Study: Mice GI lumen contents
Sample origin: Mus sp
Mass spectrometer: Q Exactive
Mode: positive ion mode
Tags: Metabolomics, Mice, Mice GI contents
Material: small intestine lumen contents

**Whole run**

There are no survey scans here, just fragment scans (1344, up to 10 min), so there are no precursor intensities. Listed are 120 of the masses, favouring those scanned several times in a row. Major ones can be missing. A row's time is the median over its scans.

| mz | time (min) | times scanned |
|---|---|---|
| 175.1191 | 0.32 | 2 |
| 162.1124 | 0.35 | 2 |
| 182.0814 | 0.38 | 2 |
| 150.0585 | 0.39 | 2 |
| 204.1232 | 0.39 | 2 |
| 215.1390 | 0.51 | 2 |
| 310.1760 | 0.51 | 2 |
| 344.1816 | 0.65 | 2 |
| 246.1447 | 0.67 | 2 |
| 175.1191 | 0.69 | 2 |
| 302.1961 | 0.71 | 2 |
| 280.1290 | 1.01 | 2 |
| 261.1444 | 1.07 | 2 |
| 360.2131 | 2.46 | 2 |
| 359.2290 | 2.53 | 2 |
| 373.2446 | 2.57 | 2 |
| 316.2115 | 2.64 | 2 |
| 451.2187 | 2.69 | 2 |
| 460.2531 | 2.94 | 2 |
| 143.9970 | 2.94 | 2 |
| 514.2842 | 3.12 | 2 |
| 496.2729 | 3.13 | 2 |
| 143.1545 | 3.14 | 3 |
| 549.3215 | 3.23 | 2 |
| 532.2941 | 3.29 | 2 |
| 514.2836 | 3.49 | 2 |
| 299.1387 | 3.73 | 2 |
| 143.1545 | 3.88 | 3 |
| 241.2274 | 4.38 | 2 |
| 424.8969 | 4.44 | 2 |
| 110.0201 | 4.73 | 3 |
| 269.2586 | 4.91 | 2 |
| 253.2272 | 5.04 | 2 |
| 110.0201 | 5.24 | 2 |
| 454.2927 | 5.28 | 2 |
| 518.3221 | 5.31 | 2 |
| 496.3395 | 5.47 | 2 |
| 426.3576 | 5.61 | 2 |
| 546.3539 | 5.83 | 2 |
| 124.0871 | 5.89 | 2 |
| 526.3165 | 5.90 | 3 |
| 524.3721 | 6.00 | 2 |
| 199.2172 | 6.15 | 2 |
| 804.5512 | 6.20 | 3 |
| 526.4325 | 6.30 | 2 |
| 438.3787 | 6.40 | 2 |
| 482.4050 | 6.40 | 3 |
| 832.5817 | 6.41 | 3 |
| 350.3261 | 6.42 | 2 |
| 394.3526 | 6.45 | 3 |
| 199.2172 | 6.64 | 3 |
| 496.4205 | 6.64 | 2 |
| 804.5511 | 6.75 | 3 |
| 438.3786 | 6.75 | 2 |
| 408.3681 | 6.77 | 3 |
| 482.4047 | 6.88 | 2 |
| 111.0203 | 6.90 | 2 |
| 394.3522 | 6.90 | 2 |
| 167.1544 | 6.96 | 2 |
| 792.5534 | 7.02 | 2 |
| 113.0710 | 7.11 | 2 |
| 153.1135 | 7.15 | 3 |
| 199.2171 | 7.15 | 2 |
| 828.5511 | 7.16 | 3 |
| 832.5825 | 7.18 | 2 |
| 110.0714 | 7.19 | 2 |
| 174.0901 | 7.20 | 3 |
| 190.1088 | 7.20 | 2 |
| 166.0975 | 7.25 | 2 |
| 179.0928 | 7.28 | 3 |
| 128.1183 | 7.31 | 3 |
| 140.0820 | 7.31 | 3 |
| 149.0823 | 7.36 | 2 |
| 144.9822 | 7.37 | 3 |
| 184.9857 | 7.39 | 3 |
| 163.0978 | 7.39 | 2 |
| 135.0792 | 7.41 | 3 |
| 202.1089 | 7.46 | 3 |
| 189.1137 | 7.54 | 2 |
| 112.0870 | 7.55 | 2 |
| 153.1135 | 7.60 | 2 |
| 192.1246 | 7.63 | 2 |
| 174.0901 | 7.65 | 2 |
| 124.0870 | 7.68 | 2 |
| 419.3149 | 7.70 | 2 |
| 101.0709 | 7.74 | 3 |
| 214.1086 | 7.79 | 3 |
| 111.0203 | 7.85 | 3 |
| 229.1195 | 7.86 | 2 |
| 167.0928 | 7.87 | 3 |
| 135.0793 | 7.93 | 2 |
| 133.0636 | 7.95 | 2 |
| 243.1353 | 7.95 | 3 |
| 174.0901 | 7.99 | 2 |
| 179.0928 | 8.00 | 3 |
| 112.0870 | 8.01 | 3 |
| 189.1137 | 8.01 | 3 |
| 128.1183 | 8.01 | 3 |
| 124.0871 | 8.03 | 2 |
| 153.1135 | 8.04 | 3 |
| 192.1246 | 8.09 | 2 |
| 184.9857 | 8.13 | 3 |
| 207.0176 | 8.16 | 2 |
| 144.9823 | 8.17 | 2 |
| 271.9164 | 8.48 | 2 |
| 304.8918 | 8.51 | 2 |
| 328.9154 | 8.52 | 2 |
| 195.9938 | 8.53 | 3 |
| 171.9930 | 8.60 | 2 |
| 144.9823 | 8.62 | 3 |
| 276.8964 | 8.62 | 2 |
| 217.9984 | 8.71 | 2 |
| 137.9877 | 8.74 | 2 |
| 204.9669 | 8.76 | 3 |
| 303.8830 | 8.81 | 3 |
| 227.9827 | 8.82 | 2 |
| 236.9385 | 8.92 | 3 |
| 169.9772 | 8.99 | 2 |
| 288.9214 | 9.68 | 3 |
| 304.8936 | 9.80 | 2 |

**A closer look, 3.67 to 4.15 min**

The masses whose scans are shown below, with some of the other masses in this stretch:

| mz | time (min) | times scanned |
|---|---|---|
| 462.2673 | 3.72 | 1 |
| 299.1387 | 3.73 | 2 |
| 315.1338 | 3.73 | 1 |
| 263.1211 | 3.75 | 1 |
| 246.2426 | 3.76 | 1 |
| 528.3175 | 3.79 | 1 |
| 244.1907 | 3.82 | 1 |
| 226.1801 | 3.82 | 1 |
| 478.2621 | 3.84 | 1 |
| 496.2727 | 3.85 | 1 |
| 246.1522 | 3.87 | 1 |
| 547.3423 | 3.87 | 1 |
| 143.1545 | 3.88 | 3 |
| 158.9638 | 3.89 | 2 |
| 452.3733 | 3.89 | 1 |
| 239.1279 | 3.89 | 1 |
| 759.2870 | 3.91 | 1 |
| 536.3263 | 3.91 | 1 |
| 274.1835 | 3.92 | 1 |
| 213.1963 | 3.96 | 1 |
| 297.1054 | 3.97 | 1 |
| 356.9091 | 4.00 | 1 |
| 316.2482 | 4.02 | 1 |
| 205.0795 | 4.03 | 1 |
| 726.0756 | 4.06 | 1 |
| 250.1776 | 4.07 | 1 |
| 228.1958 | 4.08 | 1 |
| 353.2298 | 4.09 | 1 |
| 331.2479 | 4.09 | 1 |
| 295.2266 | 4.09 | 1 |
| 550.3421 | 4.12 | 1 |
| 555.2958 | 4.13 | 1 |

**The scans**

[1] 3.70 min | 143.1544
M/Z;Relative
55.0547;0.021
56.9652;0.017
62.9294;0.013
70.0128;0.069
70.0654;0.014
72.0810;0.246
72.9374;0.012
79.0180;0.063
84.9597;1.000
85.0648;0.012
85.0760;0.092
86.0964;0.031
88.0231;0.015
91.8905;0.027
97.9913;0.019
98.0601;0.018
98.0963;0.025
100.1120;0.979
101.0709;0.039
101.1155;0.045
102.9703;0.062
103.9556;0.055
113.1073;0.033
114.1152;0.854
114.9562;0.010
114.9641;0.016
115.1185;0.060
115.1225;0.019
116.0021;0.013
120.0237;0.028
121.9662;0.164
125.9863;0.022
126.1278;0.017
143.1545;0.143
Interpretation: C8H19N2+; most likely C8H18N2 as [M+H]+. No structure assigned. (p = 0.75).
Peaks:
  72.0810: C4H10N+ (C4H9N lost)
  85.0760: C4H9N2+ (C4H10 lost)
  100.1120: C6H14N+ (C2H5N lost)
  143.1545: precursor

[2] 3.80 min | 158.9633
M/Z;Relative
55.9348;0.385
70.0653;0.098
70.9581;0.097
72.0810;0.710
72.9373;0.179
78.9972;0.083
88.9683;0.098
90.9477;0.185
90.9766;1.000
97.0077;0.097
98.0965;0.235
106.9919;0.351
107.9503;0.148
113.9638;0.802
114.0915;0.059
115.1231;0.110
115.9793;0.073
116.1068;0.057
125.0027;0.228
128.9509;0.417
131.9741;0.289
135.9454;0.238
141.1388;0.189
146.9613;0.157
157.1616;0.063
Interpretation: No confident match or formula.

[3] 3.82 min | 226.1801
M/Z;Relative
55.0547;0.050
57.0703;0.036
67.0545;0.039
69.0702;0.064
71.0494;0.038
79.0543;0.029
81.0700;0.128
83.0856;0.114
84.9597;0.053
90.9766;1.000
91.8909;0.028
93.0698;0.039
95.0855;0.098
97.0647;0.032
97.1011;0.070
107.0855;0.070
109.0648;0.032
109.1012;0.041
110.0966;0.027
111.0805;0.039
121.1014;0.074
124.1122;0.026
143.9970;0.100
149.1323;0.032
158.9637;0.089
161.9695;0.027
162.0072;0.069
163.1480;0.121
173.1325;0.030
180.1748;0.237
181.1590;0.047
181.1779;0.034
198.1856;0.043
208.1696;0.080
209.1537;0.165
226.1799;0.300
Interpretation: Tentative composition C13H24NO2+. Much of the strong signal is not assigned to this ion.

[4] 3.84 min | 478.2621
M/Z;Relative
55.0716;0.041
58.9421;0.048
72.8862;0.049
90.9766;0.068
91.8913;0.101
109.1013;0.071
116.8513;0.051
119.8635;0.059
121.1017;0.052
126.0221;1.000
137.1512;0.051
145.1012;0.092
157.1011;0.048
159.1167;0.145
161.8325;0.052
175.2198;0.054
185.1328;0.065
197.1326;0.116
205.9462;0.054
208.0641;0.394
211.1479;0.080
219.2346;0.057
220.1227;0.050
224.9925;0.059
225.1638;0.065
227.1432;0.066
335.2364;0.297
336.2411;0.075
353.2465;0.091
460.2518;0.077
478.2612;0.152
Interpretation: [M+H-2H2O]+ of C26H43NO7S; a weak lead is CC(CCC(=O)NCCS(=O)(=O)O)C1CCC2C3C(O)CC4CC(O)CCC4(C)C3CC(=O)C12C or something close to it. (p = 0.60). Likely class: Steroids and steroid derivatives.
Peaks:
  109.1013: C8H13+
  121.1017: C9H13+
  126.0221: C2H8NO3S+
  145.1012: C11H13+
  157.1011: C12H13+
  159.1167: C12H15+
  185.1328: C14H17+
  197.1326: C15H17+
  208.0641: C7H14NO4S+
  211.1479: C16H19+
  225.1638: C17H21+
  227.1432: C16H19O+
  335.2364: C24H31O+
  353.2465: C24H33O2+
  460.2518: C26H38NO4S+ (H2O lost)
  478.2612: precursor

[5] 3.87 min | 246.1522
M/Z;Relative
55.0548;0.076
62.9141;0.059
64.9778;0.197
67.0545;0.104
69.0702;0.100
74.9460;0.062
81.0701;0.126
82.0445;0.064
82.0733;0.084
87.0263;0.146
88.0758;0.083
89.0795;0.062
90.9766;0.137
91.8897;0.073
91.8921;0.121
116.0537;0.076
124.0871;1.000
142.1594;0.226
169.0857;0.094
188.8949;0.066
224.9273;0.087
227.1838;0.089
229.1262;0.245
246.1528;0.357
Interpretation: Tentative composition C12H24NO2S+.

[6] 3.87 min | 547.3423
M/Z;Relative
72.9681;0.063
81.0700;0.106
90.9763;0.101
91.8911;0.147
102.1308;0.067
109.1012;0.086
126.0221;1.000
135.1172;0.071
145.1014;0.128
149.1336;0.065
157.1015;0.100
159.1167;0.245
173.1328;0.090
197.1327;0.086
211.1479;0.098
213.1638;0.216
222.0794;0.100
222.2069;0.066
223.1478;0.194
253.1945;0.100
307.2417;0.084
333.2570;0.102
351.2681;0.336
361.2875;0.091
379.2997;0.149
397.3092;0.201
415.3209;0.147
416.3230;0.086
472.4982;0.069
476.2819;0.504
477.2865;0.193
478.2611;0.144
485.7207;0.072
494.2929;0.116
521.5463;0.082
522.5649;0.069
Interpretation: C27H51N2O7S+; most likely C27H47NO7S as [M+NH4]+. No structure assigned. (p = 0.83).
Structure candidates for C27H47NO7S [M+NH4]+, most likely first:
  CC(CCCC(=O)NCCS(=O)(=O)O)C1CCC2C3C(O)CC4CC(O)CCC4(C)C3CC(O)C12C (in silico) (12%)
  other (88%)
Peaks:
  81.0700: C6H9+
  109.1012: C8H13+
  126.0221: C2H8NO3S+
  135.1172: C10H15+
  145.1014: C11H13+
  157.1015: C12H13+
  159.1167: C12H15+
  173.1328: C13H17+
  197.1327: C15H17+
  211.1479: C16H19+
  213.1638: C16H21+
  222.0794: C8H16NO4S+
  253.1945: C19H25+
  307.2417: C15H35N2O2S+
  361.2875: C19H41N2O2S+
  379.2997: C19H43N2O3S+
  476.2819: C27H42NO4S+
  494.2929: C27H44NO5S+ (2 H2O + NH3 lost)

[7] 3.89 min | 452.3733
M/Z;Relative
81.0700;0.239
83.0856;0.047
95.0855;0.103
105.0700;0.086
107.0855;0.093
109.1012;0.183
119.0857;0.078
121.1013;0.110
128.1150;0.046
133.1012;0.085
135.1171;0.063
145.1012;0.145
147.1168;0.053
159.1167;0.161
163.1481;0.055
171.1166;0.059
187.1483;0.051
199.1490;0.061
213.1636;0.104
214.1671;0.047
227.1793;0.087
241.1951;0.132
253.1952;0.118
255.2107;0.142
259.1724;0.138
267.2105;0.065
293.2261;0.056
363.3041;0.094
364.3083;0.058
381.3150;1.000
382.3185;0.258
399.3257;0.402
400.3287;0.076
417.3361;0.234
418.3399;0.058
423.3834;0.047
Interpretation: C27H50NO4+; most likely C27H46O4 as [M+NH4]+. No structure assigned. (p = 0.95).
Structure candidates for C27H46O4 [M+NH4]+, most likely first:
  3alpha,7alpha,12alpha-trihydroxy-5beta-cholestan-26-al, CC(C=O)CCCC(C)C1CCC2C3C(O)CC4CC(O)CCC4(C)C3CC(O)C12C (12%)
  5-Cholestene-3beta,7alpha,12alpha,25-tetrol, CC(CCCC(C)(C)O)C1CCC2C3C(O)C=C4CC(O)CCC4(C)C3CC(O)C12C (4%)
  CC(CCC(O)C(C)(C)O)C1CCC2C3C(O)CC4CC(=O)CCC4(C)C3CCC12C (3%)
  other (81%)
Peaks:
  81.0700: C6H9+
  83.0856: C6H11+
  95.0855: C7H11+
  105.0700: C8H9+
  107.0855: C8H11+
  109.1012: C8H13+
  119.0857: C9H11+
  121.1013: C9H13+
  133.1012: C10H13+
  135.1171: C10H15+
  145.1012: C11H13+
  147.1168: C11H15+
  159.1167: C12H15+
  163.1481: C12H19+
  171.1166: C13H15+
  187.1483: C14H19+
  199.1490: C15H19+
  213.1636: C16H21+
  227.1793: C17H23+
  241.1951: C18H25+
  363.3041: C27H39+
  381.3150: C27H41O+
  399.3257: C27H43O2+ (2 H2O + NH3 lost)
  417.3361: C27H45O3+ (H2O + NH3 lost)

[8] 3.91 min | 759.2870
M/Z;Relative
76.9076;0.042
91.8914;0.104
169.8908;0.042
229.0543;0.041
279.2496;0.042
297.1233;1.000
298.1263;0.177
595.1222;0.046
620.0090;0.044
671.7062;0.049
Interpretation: C39H43N4O12+; most likely C39H42N4O12 as [M+H]+. No structure assigned. A better scan would help confirm this. (p = 0.82).
Peaks:
  297.1233: C17H17N2O3+

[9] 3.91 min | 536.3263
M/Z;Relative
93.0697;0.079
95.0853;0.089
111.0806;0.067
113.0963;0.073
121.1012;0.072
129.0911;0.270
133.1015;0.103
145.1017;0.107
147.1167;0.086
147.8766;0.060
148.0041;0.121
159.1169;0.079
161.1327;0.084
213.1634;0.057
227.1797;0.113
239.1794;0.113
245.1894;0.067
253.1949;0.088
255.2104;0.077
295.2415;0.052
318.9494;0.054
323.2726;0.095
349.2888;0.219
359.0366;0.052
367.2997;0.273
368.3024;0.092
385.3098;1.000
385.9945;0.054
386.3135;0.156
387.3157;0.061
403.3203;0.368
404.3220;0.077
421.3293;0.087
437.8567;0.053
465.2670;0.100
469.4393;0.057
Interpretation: Tentative composition C26H50NO8S+.

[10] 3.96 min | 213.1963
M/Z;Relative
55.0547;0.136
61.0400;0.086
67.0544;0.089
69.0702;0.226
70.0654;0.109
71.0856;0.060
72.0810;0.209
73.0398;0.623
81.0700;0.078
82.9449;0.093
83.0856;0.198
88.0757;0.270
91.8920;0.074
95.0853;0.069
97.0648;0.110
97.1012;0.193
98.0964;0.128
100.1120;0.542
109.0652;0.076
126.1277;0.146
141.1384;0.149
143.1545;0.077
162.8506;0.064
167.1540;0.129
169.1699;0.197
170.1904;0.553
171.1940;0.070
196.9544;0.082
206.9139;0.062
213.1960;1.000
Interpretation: C12H25N2O+; most likely C12H24N2O as [M+H]+. No structure assigned. (p = 0.88).
Structure candidates for C12H24N2O [M+H]+, most likely first:
  C=CCCCCCCCCCNC(N)=O (in silico) (7%)
  5-nonyl-4,5-dihydro-1,3-oxazol-2-amine, CCCCCCCCCC1CN=C(N)O1 (3%)
  other (90%)
Peaks:
  55.0547: C4H7+
  67.0544: C5H7+
  69.0702: C5H9+
  70.0654: C4H8N+
  71.0856: C5H11+
  72.0810: C4H10N+
  73.0398: C2H5N2O+
  81.0700: C6H9+
  83.0856: C6H11+
  88.0757: C4H10NO+
  95.0853: C7H11+
  97.0648: C6H9O+
  97.1012: C7H13+
  98.0964: C6H12N+
  100.1120: C6H14N+
  109.0652: C7H9O+
  126.1277: C8H16N+ (C4H9NO lost)
  141.1384: C8H17N2+ (C4H8O lost)
  143.1545: C8H19N2+ (C4H6O lost)
  167.1540: C10H19N2+ (C2H6O lost)
  169.1699: C10H21N2+ (C2H4O lost)
  170.1904: C11H24N+ (HNCO lost)
  213.1960: precursor

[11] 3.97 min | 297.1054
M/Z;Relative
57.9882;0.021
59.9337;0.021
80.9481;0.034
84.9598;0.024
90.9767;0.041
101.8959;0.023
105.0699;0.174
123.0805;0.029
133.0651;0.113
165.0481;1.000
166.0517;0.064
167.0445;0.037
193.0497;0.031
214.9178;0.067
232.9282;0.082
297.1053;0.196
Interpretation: By mass alone: 105.0699 C8H9+. Ranked ion formulas (unconfirmed): C17H17N2OS+ 0.35.

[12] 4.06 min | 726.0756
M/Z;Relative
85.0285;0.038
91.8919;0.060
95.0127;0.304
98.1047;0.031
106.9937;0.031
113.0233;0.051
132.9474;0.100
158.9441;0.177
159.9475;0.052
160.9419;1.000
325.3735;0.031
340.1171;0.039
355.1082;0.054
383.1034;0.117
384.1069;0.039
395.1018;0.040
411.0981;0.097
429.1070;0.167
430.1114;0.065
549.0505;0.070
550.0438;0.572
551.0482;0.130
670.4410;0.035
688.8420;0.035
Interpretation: Mass differences fit C6H8O6 to 550.0438. By mass alone: 113.0233 C5H5O3+, 95.0127 C5H3O2+.

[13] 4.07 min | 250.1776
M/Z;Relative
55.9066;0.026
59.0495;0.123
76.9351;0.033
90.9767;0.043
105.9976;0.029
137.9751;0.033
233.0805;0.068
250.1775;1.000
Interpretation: Ion formula C13H25NNaO2+; adduct and structure open. Another ion of the same compound would help confirm this.

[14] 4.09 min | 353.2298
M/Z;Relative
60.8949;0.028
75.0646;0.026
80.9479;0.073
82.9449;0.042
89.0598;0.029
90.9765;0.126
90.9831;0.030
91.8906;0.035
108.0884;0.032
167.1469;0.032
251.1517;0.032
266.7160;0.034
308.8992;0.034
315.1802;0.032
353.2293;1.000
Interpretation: Tentative composition C18H34NaO5+. A better scan would help confirm this.

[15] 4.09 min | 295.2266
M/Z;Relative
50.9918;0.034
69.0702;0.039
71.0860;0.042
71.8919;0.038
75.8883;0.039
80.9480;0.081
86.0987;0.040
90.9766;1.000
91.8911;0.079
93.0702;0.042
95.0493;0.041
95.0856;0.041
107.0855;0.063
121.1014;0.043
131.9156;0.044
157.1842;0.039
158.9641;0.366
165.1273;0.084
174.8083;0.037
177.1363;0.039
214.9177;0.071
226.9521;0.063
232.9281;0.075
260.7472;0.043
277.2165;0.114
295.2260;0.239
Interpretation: Ion formula C18H31O3+; adduct and structure open. A better scan would help confirm this. Much of the strong signal is not assigned to this ion.

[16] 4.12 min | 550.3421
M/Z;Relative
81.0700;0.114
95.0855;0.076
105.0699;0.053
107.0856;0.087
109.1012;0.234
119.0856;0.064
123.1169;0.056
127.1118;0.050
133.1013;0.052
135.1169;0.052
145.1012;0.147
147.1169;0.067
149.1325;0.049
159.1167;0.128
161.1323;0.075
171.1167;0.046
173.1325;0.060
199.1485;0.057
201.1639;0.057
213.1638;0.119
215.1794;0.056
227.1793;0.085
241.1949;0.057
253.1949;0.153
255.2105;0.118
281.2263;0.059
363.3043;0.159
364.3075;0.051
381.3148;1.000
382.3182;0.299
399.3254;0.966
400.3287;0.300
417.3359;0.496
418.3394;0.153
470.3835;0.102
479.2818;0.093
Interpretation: C27H52NO8S+; most likely C27H48O8S as [M+NH4]+. No structure assigned.

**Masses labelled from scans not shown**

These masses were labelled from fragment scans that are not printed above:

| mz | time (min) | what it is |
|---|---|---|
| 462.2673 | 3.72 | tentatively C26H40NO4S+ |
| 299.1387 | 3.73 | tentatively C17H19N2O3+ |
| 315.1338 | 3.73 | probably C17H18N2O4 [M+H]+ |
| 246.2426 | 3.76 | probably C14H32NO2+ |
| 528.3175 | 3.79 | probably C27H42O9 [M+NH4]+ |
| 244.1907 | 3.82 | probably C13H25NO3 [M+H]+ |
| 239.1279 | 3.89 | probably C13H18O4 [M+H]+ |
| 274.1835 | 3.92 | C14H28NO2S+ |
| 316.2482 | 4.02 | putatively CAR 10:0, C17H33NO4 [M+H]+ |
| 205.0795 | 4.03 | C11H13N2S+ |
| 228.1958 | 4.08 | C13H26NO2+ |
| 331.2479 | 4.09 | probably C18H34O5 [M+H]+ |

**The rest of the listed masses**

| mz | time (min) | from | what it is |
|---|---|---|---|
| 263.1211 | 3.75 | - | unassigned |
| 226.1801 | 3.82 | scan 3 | tentatively C13H24NO2+ (the spectrum may be mixed) |
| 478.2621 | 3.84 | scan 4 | tentatively CC(CCC(=O)NCCS(=O)(=O)O)C1CCC2C3C(O)CC4CC(O)CCC4(C)C3CC(=O)C12C or an isomer, C26H43NO7S [M+H-2H2O]+ |
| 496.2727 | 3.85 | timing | probably [M+H-H2O]+ of the molecule that gives 478.2621 (C26H43NO7S) |
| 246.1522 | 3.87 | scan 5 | tentatively C12H24NO2S+ |
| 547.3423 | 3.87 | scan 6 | probably C27H47NO7S [M+NH4]+ |
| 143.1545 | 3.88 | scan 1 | probably C8H18N2 [M+H]+ |
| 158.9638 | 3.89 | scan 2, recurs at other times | unassigned (perhaps background, or a peak's tail) |
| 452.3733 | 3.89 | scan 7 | probably C27H46O4 [M+NH4]+ |
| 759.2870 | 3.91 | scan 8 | probably C39H42N4O12 [M+H]+ |
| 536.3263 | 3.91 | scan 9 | tentatively C26H50NO8S+ |
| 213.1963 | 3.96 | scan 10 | probably C12H24N2O [M+H]+ |
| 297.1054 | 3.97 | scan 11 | unassigned |
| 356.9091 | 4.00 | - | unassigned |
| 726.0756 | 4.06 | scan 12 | unassigned |
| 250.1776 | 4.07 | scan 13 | probably C13H25NNaO2+ |
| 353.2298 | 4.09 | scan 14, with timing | probably [M+Na]+ of the molecule that gives 331.2479 (C18H34O5) |
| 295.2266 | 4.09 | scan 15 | probably C18H31O3+ (the spectrum may be mixed) |
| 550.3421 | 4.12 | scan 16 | probably C27H48O8S [M+NH4]+ |
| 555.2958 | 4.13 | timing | probably [M+Na]+ of the molecule that gives 550.3421 (C27H48O8S) |

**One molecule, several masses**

- At 3.84 min, 2 masses probably come from one molecule, tentatively CC(CCC(=O)NCCS(=O)(=O)O)C1CCC2C3C(O)CC4CC(O)CCC4(C)C3CC(=O)C12C or an isomer (C26H43NO7S): 478.2621 [M+H-2H2O]+ and 496.2727 [M+H-H2O]+.
- At 4.09 min, 2 masses probably come from one molecule, C18H34O5: 331.2479 [M+H]+ and 353.2298 [M+Na]+.
- At 4.12 min, 2 masses probably come from one molecule, C27H48O8S: 550.3421 [M+NH4]+ and 555.2958 [M+Na]+.